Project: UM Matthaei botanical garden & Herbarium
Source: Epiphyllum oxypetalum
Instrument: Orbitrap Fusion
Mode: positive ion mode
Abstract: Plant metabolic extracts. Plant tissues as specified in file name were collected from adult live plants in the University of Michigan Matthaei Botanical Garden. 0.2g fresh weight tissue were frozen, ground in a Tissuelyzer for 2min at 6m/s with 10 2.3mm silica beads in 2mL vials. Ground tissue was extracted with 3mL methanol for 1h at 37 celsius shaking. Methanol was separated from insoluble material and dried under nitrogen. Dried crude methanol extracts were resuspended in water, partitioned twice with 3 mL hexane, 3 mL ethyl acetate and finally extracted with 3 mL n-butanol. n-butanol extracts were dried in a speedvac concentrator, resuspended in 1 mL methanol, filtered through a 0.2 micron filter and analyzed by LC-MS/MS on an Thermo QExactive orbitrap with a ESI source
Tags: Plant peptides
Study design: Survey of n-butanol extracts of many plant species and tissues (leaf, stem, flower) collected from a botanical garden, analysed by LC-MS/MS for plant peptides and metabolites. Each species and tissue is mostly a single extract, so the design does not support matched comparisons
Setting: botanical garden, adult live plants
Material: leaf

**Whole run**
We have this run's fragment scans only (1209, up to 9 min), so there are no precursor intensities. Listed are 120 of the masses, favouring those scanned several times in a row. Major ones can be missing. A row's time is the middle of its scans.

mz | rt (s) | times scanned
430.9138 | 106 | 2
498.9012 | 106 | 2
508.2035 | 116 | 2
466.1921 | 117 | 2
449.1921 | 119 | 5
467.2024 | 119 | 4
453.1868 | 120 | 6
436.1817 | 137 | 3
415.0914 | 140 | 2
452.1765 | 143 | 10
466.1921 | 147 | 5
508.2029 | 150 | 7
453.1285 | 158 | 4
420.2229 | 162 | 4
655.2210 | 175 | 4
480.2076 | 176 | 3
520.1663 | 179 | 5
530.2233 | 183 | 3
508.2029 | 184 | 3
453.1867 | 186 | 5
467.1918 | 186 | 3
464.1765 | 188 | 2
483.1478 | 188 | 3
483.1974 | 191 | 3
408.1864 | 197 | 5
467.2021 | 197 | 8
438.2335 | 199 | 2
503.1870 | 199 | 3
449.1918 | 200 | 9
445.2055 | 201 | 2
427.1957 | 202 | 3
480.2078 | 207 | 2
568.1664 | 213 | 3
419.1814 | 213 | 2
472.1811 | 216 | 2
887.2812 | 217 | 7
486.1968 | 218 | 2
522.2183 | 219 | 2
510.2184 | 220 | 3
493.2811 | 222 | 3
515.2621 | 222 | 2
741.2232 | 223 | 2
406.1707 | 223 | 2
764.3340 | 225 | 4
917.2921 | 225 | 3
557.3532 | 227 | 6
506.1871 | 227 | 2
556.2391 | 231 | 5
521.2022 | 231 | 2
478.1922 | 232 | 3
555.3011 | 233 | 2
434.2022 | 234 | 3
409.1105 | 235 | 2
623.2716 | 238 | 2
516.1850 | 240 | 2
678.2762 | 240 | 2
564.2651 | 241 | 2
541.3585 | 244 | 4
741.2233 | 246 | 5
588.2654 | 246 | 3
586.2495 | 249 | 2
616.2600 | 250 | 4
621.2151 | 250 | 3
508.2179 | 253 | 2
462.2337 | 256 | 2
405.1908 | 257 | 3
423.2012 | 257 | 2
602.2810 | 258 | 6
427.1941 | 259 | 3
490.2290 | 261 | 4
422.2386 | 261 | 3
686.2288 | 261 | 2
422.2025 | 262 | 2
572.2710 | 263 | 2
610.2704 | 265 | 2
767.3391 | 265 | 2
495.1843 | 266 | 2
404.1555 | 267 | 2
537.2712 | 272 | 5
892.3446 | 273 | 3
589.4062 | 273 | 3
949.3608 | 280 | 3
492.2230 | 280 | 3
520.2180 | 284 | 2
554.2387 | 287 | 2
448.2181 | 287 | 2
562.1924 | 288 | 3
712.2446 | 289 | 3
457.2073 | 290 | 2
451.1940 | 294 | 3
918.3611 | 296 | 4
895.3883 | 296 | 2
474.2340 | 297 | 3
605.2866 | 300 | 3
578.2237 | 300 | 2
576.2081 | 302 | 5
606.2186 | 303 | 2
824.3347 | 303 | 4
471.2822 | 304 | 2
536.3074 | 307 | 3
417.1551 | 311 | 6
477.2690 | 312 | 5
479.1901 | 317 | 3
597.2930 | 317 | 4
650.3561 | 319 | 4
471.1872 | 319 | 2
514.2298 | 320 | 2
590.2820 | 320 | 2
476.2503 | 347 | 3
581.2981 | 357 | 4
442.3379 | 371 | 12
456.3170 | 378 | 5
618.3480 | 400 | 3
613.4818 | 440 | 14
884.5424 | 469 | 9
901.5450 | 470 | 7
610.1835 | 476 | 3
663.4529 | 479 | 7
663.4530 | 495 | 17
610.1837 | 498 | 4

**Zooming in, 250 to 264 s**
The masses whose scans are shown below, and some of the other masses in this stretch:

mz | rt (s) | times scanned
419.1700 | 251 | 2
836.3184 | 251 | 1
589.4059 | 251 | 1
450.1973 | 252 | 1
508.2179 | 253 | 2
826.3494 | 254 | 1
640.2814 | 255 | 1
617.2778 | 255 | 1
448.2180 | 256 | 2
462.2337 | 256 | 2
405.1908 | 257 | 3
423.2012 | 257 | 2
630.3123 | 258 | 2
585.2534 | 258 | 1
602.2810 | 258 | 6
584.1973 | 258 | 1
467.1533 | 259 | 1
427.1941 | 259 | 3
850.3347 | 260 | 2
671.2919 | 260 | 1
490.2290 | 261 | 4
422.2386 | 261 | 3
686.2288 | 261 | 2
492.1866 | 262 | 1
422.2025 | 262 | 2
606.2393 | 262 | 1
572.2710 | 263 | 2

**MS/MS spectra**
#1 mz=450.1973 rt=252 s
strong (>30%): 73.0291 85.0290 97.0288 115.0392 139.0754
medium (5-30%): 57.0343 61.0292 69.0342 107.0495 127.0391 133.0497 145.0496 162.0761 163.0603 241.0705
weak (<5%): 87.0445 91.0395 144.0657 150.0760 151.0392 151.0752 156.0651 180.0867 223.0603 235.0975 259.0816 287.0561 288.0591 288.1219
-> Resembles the [M+NH4]+ spectrum of Gaultherin (COC(=O)c1ccccc1OC1OC(COC2OCC(O)C(O)C2O)C(O)C(O)C1O, m/z 464.1763); the precursor differs by +H2 -O. So [M+NH4]+ of C19H28O11. Suggests a carbonyl reduced to CH2. Treat the relationship as a lead only.
Peaks: 57.0343: C3H5O+; 61.0292: C2H5O2+; 69.0342: C4H5O+; 73.0291: C3H5O2+; 85.0290: C4H5O2+; 87.0445: C4H7O2+; 91.0395: C3H7O3+; 97.0288: C5H5O2+; 107.0495: C7H7O+; 115.0392: C5H7O3+; 127.0391: C6H7O3+; 133.0497: C5H9O4+; 139.0754: C8H11O2+; 145.0496: C6H9O4+; 163.0603: C6H11O5+; 223.0603: C11H11O5+; 241.0705: C11H13O6+; 259.0816: C11H15O7+ (loss of C8H17NO4)

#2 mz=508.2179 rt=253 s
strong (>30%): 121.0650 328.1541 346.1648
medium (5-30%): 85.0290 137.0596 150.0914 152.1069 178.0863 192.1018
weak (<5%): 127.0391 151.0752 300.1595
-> Ion C25H34NO10+, likely [M+H]+ of C25H33NO10; structure open. Estimated probability 0.85.
Peaks: 85.0290: C4H5O2+; 121.0650: C8H9O+; 137.0596: C8H9O2+; 150.0914: C9H12NO+; 151.0752: C9H11O2+; 152.1069: C9H14NO+; 178.0863: C10H12NO2+; 192.1018: C11H14NO2+; 328.1541: C19H22NO4+ (loss of C6H12O6); 346.1648: C19H24NO5+ (loss of C6H10O5)

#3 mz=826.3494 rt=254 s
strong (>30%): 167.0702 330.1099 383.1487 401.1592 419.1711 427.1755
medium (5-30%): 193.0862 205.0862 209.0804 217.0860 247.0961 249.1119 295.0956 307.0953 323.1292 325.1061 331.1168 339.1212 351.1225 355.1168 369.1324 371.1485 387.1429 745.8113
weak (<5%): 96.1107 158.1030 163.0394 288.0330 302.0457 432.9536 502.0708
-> Ion C39H56NO18+, likely [M+NH4]+ of C39H52O18; structure open. Estimated probability 0.86.
Peaks: 163.0394: C9H7O3+; 167.0702: C9H11O3+; 193.0862: C11H13O3+; 205.0862: C12H13O3+; 209.0804: C11H13O4+; 217.0860: C13H13O3+; 247.0961: C14H15O4+; 249.1119: C14H17O4+; 295.0956: C18H15O4+; 323.1292: C20H19O4+; 325.1061: C19H17O5+; 330.1099: C18H18O6+•; 331.1168: C18H19O6+; 351.1225: C21H19O5+; 355.1168: C20H19O6+; 369.1324: C21H21O6+; 371.1485: C21H23O6+; 383.1487: C22H23O6+; 387.1429: C21H23O7+; 401.1592: C22H25O7+; 419.1711: C22H27O8+; 427.1755: C24H27O7+

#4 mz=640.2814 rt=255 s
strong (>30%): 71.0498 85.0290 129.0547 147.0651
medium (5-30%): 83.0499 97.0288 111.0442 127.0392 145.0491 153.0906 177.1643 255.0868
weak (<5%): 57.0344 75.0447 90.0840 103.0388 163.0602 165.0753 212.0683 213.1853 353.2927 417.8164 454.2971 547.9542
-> Ion C27H46NO16+, likely [M+NH4]+ of C27H42O16; structure open. Estimated probability 0.99.
Peaks: 71.0498: C4H7O+; 75.0447: C3H7O2+; 83.0499: C5H7O+; 85.0290: C4H5O2+; 97.0288: C5H5O2+; 111.0442: C6H7O2+; 127.0392: C6H7O3+; 129.0547: C6H9O3+; 145.0491: C6H9O4+; 147.0651: C6H11O4+; 153.0906: C9H13O2+; 163.0602: C6H11O5+; 177.1643: C13H21+; 255.0868: C12H15O6+

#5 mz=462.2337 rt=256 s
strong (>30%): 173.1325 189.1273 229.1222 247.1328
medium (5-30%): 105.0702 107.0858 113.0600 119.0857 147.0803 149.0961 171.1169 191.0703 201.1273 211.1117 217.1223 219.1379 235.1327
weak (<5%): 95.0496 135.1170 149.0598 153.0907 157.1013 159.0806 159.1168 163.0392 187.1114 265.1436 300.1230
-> Ion C21H36NO10+, likely [M+NH4]+ of C21H32O10; structure open. Estimated probability 0.98.
Peaks: 105.0702: C8H9+; 107.0858: C8H11+; 113.0600: C6H9O2+; 119.0857: C9H11+; 147.0803: C10H11O+; 149.0961: C10H13O+; 157.1013: C12H13+; 159.1168: C12H15+; 163.0392: C9H7O3+; 171.1169: C13H15+; 173.1325: C13H17+; 189.1273: C13H17O+; 191.0703: C11H11O3+; 201.1273: C14H17O+; 211.1117: C15H15O+; 217.1223: C14H17O2+; 219.1379: C14H19O2+; 229.1222: C15H17O2+; 235.1327: C14H19O3+; 247.1328: C15H19O3+; 265.1436: C15H21O4+ (loss of C6H15NO6)

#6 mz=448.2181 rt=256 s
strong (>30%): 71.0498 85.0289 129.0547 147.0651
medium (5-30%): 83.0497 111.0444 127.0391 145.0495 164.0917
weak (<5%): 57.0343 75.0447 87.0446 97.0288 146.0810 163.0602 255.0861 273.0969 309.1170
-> [M+NH4]+ of C20H30O10; a weak lead is CC1OC(OC2C(O)C(CO)OC(OCCc3ccccc3)C2O)C(O)C(O)C1O or something close to it. Estimated probability 0.52.
Peaks: 71.0498: C4H7O+; 75.0447: C3H7O2+; 83.0497: C5H7O+; 85.0289: C4H5O2+; 111.0444: C6H7O2+; 127.0391: C6H7O3+; 129.0547: C6H9O3+; 145.0495: C6H9O4+; 147.0651: C6H11O4+; 163.0602: C6H11O5+; 164.0917: C6H14NO4+

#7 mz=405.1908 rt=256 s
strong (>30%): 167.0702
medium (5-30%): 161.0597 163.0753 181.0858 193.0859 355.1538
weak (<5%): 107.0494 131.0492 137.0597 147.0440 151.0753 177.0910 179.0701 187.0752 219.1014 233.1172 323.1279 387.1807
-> The ion is C22H29O7+. Estimated probability 1.00.
Peaks: 161.0597: C10H9O2+; 163.0753: C10H11O2+; 167.0702: C9H11O3+; 181.0858: C10H13O3+; 193.0859: C11H13O3+; 355.1538: C21H23O5+

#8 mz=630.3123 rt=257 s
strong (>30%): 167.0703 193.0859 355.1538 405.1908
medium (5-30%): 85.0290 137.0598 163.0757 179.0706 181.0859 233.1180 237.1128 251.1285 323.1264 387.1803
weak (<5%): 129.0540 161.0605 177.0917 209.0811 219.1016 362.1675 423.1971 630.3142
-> Ion C30H48NO13+, likely [M+NH4]+ of C30H44O13; structure open. Estimated probability 0.97.
Peaks: 85.0290: C4H5O2+; 137.0598: C8H9O2+; 163.0757: C10H11O2+; 167.0703: C9H11O3+; 179.0706: C10H11O3+; 181.0859: C10H13O3+; 193.0859: C11H13O3+; 209.0811: C11H13O4+; 219.1016: C13H15O3+; 233.1180: C14H17O3+; 237.1128: C13H17O4+; 251.1285: C14H19O4+; 405.1908: C22H29O7+; 630.3142: C30H48NO13+ (precursor)

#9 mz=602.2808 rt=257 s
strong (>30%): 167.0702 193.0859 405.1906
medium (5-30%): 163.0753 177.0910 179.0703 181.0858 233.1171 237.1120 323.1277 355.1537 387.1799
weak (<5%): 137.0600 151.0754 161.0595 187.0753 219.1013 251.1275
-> [M+NH4]+ of C28H40O13; a weak lead is COc1cc(CC(CO)C(COC2OC(CO)C(O)C(O)C2O)Cc2cc(OC)c(O)c(OC)c2)cc(OC)c1O or something close to it. Estimated probability 0.51.
Peaks: 151.0754: C9H11O2+; 163.0753: C10H11O2+; 167.0702: C9H11O3+; 177.0910: C11H13O2+; 179.0703: C10H11O3+; 181.0858: C10H13O3+; 193.0859: C11H13O3+; 233.1171: C14H17O3+; 237.1120: C13H17O4+; 323.1277: C20H19O4+; 405.1906: C22H29O7+ (loss of C6H15NO6)
Possible structures for C28H40O13 [M+NH4]+ (probability): COc1cc(CC(CO)C(COC2OC(CO)C(O)C(O)C2O)Cc2cc(OC)c(O)c(OC)c2)cc(OC)c1O 0.23; COCC(Cc1cc(OC)c(O)c(OC)c1)C(COC1OC(CO)C(O)C(O)C1O)Cc1cc(O)c(O)c(OC)c1 0.04; COc1cc(CC(CO)C(CO)Cc2cc(OC)c(OC3OC(CO)C(O)C(O)C3O)c(OC)c2)cc(OC)c1O 0.03; not listed 0.70

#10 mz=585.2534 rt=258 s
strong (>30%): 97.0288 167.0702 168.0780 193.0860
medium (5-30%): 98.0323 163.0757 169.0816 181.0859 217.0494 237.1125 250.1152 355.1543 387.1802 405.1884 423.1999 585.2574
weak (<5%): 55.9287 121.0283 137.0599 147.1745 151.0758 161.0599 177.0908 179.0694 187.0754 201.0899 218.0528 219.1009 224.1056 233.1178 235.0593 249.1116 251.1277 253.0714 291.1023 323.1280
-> Elutes with scan 9, and together they fit one molecule, C28H40O13, as [M+NH4]+ there and [M+H]+ here. That would make the ion C28H41O13+.
Peaks: 97.0288: C5H5O2+; 121.0283: C7H5O2+; 151.0758: C9H11O2+; 161.0599: C10H9O2+; 163.0757: C10H11O2+; 167.0702: C9H11O3+; 168.0780: C9H12O3+•; 177.0908: C11H13O2+; 181.0859: C10H13O3+; 193.0860: C11H13O3+; 217.0494: C12H9O4+; 233.1178: C14H17O3+; 237.1125: C13H17O4+; 249.1116: C14H17O4+; 387.1802: C22H27O6+ (loss of C6H14O7); 423.1999: C22H31O8+ (loss of C6H10O5); 585.2574: C28H41O13+ (precursor)
Possible structures for C28H40O13 [M+H]+ (probability): COc1cc(CC(CO)C(COC2OC(CO)C(O)C(O)C2O)Cc2cc(OC)c(O)c(OC)c2)cc(OC)c1O 0.44; COc1cc(CC(CO)C(CO)Cc2cc(OC)c(OC3OC(CO)C(O)C(O)C3O)c(OC)c2)cc(OC)c1O 0.05; COCC(Cc1cc(OC)c(O)c(OC)c1)C(COC1OC(CO)C(O)C(O)C1O)Cc1cc(O)c(O)c(OC)c1 0.04; not listed 0.47

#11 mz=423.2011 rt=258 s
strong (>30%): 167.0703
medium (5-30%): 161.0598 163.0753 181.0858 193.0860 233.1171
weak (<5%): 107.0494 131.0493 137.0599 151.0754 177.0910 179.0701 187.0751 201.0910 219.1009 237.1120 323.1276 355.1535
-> [M+H]+ of C22H30O8; best candidate, uncertain: 5,5'-Dimethoxysecoisolariciresinol, COc1cc(CC(CO)C(CO)Cc2cc(OC)c(O)c(OC)c2)cc(OC)c1O. Estimated probability 0.56. Class: Dibenzylbutane lignans.
Peaks: 151.0754: C9H11O2+; 161.0598: C10H9O2+; 163.0753: C10H11O2+; 167.0703: C9H11O3+; 181.0858: C10H13O3+; 193.0860: C11H13O3+; 233.1171: C14H17O3+ (loss of C8H14O5)
Possible structures for C22H30O8 [M+H]+ (probability): 5,5'-Dimethoxysecoisolariciresinol, COc1cc(CC(CO)C(CO)Cc2cc(OC)c(O)c(OC)c2)cc(OC)c1O 0.56; COc1cc(CC(O)C(O)CC(O)CCc2cc(OC)c(O)c(OC)c2)ccc1O 0.04; not listed 0.40

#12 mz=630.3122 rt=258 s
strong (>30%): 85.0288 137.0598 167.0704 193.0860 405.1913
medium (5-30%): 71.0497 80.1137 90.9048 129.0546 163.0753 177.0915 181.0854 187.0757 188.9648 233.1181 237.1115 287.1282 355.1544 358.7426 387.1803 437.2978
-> Ion C30H48NO13+, likely [M+NH4]+ of C30H44O13; structure open. Estimated probability 0.92.
Peaks: 71.0497: C4H7O+; 85.0288: C4H5O2+; 129.0546: C6H9O3+; 137.0598: C8H9O2+; 163.0753: C10H11O2+; 167.0704: C9H11O3+; 177.0915: C11H13O2+; 181.0854: C10H13O3+; 187.0757: C12H11O2+; 193.0860: C11H13O3+; 233.1181: C14H17O3+; 237.1115: C13H17O4+; 287.1282: C17H19O4+; 405.1913: C22H29O7+

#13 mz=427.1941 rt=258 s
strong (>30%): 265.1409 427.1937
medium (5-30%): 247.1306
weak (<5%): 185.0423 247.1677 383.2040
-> Ion C19H32NaO9+, likely [M+Na]+ of C19H32O9; structure open. Estimated probability 0.99.
Peaks: 185.0423: C6H10NaO5+; 247.1306: C13H20NaO3+ (loss of C6H12O6); 265.1409: C13H22NaO4+ (loss of C6H10O5); 383.2040: C18H32NaO7+ (loss of CO2); 427.1937: C19H32NaO9+ (precursor)

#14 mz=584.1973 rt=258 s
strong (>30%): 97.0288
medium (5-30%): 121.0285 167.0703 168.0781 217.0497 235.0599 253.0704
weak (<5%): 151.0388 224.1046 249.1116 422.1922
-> Ion C26H34NO14+, likely [M+NH4]+ of C26H30O14; structure open. Estimated probability 0.93. Class: Organooxygen compounds.
Peaks: 97.0288: C5H5O2+; 121.0285: C7H5O2+; 167.0703: C9H11O3+; 168.0781: C9H12O3+•; 217.0497: C12H9O4+; 235.0599: C12H11O5+; 253.0704: C12H13O6+

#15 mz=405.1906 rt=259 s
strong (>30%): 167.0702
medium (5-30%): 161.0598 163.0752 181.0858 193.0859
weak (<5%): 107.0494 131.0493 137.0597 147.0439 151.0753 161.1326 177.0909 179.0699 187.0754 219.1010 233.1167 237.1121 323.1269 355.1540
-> Appears at about the same time as scan 11, and together they fit one molecule, C22H30O8, as [M+H]+ there and [M+H-H2O]+ here. That would make the ion C22H29O7+.
Peaks: 161.0598: C10H9O2+; 163.0752: C10H11O2+; 167.0702: C9H11O3+; 181.0858: C10H13O3+; 193.0859: C11H13O3+; 323.1269: C20H19O4+; 355.1540: C21H23O5+

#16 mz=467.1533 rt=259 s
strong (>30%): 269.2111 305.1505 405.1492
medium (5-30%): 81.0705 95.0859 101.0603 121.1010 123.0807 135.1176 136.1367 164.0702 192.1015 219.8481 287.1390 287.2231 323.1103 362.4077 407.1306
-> Small ions: 135.1176 C10H15+, 123.0807 C8H11O+, 121.1010 C9H13+, 101.0603 C5H9O2+, 95.0859 C7H11+, 81.0705 C6H9+.

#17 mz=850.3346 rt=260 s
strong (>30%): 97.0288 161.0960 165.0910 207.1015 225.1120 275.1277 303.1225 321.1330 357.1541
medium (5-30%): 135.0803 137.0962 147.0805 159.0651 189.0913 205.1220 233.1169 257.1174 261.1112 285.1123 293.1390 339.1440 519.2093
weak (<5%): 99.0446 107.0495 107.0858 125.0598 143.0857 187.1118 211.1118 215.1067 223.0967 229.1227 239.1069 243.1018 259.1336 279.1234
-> Small ions: 137.0962 C9H13O+, 135.0803 C9H11O+, 97.0288 C5H5O2+.

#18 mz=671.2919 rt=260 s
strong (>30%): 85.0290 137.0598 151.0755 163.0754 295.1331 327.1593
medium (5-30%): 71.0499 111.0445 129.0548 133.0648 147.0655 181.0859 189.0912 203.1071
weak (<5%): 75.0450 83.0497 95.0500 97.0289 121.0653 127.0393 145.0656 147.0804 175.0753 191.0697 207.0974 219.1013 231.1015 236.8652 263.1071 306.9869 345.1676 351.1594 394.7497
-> [M+H]+ of C32H46O15; a weak lead is COc1cc(CC(COC2OC(C)C(O)C(O)C2O)C(COC2OC(CO)C(O)C(O)C2O)Cc2ccc(O)c(OC)c2)ccc1O or something close to it. Estimated probability 0.52. Class: Lignan glycosides.
Peaks: 71.0499: C4H7O+; 85.0290: C4H5O2+; 95.0500: C6H7O+; 111.0445: C6H7O2+; 129.0548: C6H9O3+; 133.0648: C9H9O+; 137.0598: C8H9O2+; 147.0655: C6H11O4+; 147.0804: C10H11O+; 151.0755: C9H11O2+; 163.0754: C10H11O2+; 181.0859: C10H13O3+; 189.0912: C12H13O2+; 203.1071: C13H15O2+; 263.1071: C18H15O2+; 295.1331: C19H19O3+; 327.1593: C20H23O4+
Possible structures for C32H46O15 [M+H]+ (probability): COc1cc(CC(COC2OC(C)C(O)C(O)C2O)C(COC2OC(CO)C(O)C(O)C2O)Cc2ccc(O)c(OC)c2)ccc1O 0.38; not listed 0.62

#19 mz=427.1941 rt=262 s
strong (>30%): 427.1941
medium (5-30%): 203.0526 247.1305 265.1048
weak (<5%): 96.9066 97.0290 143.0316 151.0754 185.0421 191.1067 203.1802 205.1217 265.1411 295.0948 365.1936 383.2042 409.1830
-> Ion C19H32NaO9+, likely [M+Na]+ of C19H32O9; structure open. Estimated probability 0.99.
Peaks: 97.0290: C5H5O2+; 151.0754: C9H11O2+; 185.0421: C6H10NaO5+; 191.1067: C12H15O2+; 203.0526: C6H12NaO6+; 247.1305: C13H20NaO3+ (loss of C6H12O6); 265.1048: C12H18NaO5+ (loss of C7H14O4); 265.1411: C13H22NaO4+ (loss of C6H10O5); 365.1936: C18H30NaO6+ (loss of CH2O3); 383.2042: C18H32NaO7+ (loss of CO2); 409.1830: C19H30NaO8+ (loss of H2O); 427.1941: C19H32NaO9+ (precursor)

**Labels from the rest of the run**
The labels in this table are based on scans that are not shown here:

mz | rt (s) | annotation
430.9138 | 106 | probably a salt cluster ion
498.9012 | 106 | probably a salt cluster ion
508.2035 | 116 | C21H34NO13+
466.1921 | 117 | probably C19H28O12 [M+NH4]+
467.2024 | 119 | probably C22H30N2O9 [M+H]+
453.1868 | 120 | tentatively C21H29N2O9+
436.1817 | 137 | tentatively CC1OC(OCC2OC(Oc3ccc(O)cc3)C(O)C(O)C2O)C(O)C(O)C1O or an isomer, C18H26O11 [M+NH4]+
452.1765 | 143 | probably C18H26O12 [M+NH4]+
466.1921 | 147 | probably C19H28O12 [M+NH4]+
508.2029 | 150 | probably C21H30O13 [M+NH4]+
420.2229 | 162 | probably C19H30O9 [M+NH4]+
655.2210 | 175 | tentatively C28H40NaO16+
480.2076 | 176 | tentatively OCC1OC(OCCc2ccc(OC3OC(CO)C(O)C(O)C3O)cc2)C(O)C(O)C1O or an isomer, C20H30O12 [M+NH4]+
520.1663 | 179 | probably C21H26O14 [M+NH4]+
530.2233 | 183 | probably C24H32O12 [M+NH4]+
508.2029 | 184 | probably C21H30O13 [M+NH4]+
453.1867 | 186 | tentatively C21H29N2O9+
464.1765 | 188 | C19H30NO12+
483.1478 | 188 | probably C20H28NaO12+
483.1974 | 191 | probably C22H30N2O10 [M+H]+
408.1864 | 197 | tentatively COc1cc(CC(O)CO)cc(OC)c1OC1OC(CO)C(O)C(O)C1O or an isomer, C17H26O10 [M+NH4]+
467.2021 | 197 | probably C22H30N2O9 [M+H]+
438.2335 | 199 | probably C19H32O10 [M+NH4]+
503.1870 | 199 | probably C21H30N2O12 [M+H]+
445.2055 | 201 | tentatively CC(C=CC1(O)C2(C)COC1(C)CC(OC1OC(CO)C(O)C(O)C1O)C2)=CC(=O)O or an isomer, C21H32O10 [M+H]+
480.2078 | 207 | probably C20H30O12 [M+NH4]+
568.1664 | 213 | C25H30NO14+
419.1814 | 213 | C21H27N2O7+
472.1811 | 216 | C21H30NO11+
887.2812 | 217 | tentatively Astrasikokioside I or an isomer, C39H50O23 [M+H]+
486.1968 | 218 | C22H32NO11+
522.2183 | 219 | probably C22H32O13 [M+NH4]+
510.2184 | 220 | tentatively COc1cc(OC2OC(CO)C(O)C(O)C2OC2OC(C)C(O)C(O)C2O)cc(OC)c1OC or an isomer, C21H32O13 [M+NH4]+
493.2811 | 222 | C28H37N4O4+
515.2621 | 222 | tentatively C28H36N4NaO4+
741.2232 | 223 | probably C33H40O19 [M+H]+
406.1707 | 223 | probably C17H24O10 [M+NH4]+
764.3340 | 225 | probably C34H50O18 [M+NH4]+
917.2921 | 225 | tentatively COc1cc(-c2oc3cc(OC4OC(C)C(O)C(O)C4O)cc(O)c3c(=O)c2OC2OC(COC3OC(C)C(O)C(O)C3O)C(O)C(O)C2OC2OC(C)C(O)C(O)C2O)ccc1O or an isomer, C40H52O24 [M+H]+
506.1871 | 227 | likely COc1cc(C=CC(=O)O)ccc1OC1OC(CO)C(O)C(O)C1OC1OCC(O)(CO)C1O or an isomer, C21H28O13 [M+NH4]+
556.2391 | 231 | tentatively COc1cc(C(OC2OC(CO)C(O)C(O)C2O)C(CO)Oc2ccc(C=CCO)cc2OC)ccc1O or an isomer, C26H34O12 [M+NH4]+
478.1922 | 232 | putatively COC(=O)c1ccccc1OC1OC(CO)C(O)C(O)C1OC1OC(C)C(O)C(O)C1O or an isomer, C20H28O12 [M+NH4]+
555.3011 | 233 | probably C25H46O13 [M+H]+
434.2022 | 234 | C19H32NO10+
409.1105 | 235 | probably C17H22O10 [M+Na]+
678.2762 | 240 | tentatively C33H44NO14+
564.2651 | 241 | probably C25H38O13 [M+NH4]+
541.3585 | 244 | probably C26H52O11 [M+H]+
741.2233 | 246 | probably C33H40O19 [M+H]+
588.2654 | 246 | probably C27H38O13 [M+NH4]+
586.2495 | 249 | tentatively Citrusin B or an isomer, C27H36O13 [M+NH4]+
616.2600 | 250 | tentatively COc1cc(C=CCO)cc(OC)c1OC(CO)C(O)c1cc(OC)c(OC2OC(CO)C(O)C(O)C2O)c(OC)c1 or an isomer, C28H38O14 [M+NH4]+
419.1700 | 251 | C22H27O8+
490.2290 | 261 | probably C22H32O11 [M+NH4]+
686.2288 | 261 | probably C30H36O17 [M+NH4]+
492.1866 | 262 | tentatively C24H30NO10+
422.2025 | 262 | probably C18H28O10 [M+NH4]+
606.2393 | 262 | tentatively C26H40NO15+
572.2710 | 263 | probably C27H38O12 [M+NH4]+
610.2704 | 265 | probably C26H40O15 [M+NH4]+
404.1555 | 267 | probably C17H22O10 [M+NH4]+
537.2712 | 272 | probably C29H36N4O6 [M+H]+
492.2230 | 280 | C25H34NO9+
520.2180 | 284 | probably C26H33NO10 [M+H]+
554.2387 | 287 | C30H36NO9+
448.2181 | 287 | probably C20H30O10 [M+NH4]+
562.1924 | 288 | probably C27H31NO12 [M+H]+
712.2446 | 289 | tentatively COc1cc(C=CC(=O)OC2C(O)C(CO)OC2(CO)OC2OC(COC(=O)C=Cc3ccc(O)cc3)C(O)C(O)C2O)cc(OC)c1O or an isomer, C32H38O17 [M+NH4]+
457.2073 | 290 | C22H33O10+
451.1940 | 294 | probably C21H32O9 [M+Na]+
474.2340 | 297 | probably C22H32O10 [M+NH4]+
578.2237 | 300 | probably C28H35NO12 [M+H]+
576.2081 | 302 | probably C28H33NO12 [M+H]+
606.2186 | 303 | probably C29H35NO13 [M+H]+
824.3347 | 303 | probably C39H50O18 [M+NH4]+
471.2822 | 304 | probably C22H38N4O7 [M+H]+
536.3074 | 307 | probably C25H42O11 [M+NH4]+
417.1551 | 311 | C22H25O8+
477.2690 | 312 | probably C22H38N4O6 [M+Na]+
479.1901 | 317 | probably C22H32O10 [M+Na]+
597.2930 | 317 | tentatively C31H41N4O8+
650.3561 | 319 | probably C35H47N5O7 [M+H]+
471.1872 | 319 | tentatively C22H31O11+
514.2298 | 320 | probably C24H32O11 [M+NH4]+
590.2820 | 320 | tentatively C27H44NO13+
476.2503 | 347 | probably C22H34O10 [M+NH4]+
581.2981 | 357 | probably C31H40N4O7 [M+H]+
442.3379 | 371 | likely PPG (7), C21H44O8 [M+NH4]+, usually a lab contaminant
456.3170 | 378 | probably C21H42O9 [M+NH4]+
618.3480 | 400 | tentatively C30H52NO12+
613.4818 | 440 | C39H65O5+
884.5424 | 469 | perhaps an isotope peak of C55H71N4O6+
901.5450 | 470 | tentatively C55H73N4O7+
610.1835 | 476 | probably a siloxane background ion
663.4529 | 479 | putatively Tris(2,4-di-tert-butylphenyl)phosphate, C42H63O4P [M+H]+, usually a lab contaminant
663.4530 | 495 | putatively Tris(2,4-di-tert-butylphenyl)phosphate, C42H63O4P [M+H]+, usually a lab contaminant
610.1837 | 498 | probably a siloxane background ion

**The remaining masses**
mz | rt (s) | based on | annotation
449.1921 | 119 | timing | probably [M+H-H2O]+ of the molecule that gives 467.2024 (C22H30N2O9)
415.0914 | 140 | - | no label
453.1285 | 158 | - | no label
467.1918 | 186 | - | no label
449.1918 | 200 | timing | probably [M+H-H2O]+ of the molecule that gives 467.2021 (C22H30N2O9)
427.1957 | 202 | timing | probably [M+H-H2O]+ of the molecule that gives 445.2055 (C21H32O10)
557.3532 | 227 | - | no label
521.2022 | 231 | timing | probably [M+H-H2O]+ of the molecule that gives 556.2391 (C26H34O12)
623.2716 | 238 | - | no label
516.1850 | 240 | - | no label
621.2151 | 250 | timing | probably [M+Na]+ of the molecule that gives 616.2600 (C28H38O14)
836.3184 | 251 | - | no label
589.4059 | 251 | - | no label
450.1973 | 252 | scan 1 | probably C19H28O11 [M+NH4]+
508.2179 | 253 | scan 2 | probably C25H33NO10 [M+H]+
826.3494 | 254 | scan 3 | probably C39H52O18 [M+NH4]+
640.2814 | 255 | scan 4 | probably C27H42O16 [M+NH4]+
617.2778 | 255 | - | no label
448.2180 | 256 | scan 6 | tentatively CC1OC(OC2C(O)C(CO)OC(OCCc3ccccc3)C2O)C(O)C(O)C1O or an isomer, C20H30O10 [M+NH4]+
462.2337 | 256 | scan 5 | probably C21H32O10 [M+NH4]+
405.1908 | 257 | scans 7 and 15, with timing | probably [M+H-H2O]+ of the molecule that gives 423.2012 (tentatively 5,5'-Dimethoxysecoisolariciresinol)
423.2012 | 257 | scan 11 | tentatively 5,5'-Dimethoxysecoisolariciresinol, C22H30O8 [M+H]+
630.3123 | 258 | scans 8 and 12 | probably C30H44O13 [M+NH4]+
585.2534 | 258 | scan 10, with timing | probably [M+H]+ of the molecule that gives 602.2810 (C28H40O13)
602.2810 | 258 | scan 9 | tentatively COc1cc(CC(CO)C(COC2OC(CO)C(O)C(O)C2O)Cc2cc(OC)c(O)c(OC)c2)cc(OC)c1O or an isomer, C28H40O13 [M+NH4]+
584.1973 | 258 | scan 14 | probably C26H30O14 [M+NH4]+
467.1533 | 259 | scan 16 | no label
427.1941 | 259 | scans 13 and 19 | probably C19H32O9 [M+Na]+
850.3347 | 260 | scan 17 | no label
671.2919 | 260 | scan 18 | tentatively COc1cc(CC(COC2OC(C)C(O)C(O)C2O)C(COC2OC(CO)C(O)C(O)C2O)Cc2ccc(O)c(OC)c2)ccc1O or an isomer, C32H46O15 [M+H]+
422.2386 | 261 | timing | probably [M+NH4]+ of the molecule that gives 427.1941 (C19H32O9)
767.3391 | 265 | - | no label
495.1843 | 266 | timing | probably [M+Na]+ of the molecule that gives 490.2290 (C22H32O11)
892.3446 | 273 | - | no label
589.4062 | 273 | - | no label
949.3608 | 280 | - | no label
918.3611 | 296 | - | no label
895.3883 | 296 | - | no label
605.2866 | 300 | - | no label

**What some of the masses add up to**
- At 119 s, 2 masses probably come from one molecule, C22H30N2O9: 467.2024 [M+H]+ and 449.1921 [M+H-H2O]+.
- At 197 s, 2 masses probably come from one molecule, C22H30N2O9: 467.2021 [M+H]+ and 449.1918 [M+H-H2O]+.
- At 201 s, 2 masses probably come from one molecule, tentatively CC(C=CC1(O)C2(C)COC1(C)CC(OC1OC(CO)C(O)C(O)C1O)C2)=CC(=O)O or an isomer (C21H32O10): 445.2055 [M+H]+ and 427.1957 [M+H-H2O]+.
- At 231 s, 2 masses probably come from one molecule, tentatively COc1cc(C(OC2OC(CO)C(O)C(O)C2O)C(CO)Oc2ccc(C=CCO)cc2OC)ccc1O or an isomer (C26H34O12): 556.2391 [M+NH4]+ and 521.2022 [M+H-H2O]+.
- At 250 s, 2 masses probably come from one molecule, tentatively COc1cc(C=CCO)cc(OC)c1OC(CO)C(O)c1cc(OC)c(OC2OC(CO)C(O)C(O)C2O)c(OC)c1 or an isomer (C28H38O14): 616.2600 [M+NH4]+ and 621.2151 [M+Na]+.
- At 257 s, 2 masses probably come from one molecule, tentatively 5,5'-Dimethoxysecoisolariciresinol (C22H30O8): 423.2012 [M+H]+ and 405.1908 [M+H-H2O]+.
- At 258 s, 2 masses probably come from one molecule, tentatively COc1cc(CC(CO)C(COC2OC(CO)C(O)C(O)C2O)Cc2cc(OC)c(O)c(OC)c2)cc(OC)c1O or an isomer (C28H40O13): 602.2810 [M+NH4]+ and 585.2534 [M+H]+.
- At 259 s, 2 masses probably come from one molecule, C19H32O9: 427.1941 [M+Na]+ and 422.2386 [M+NH4]+.
- At 261 s, 2 masses probably come from one molecule, C22H32O11: 490.2290 [M+NH4]+ and 495.1843 [M+Na]+.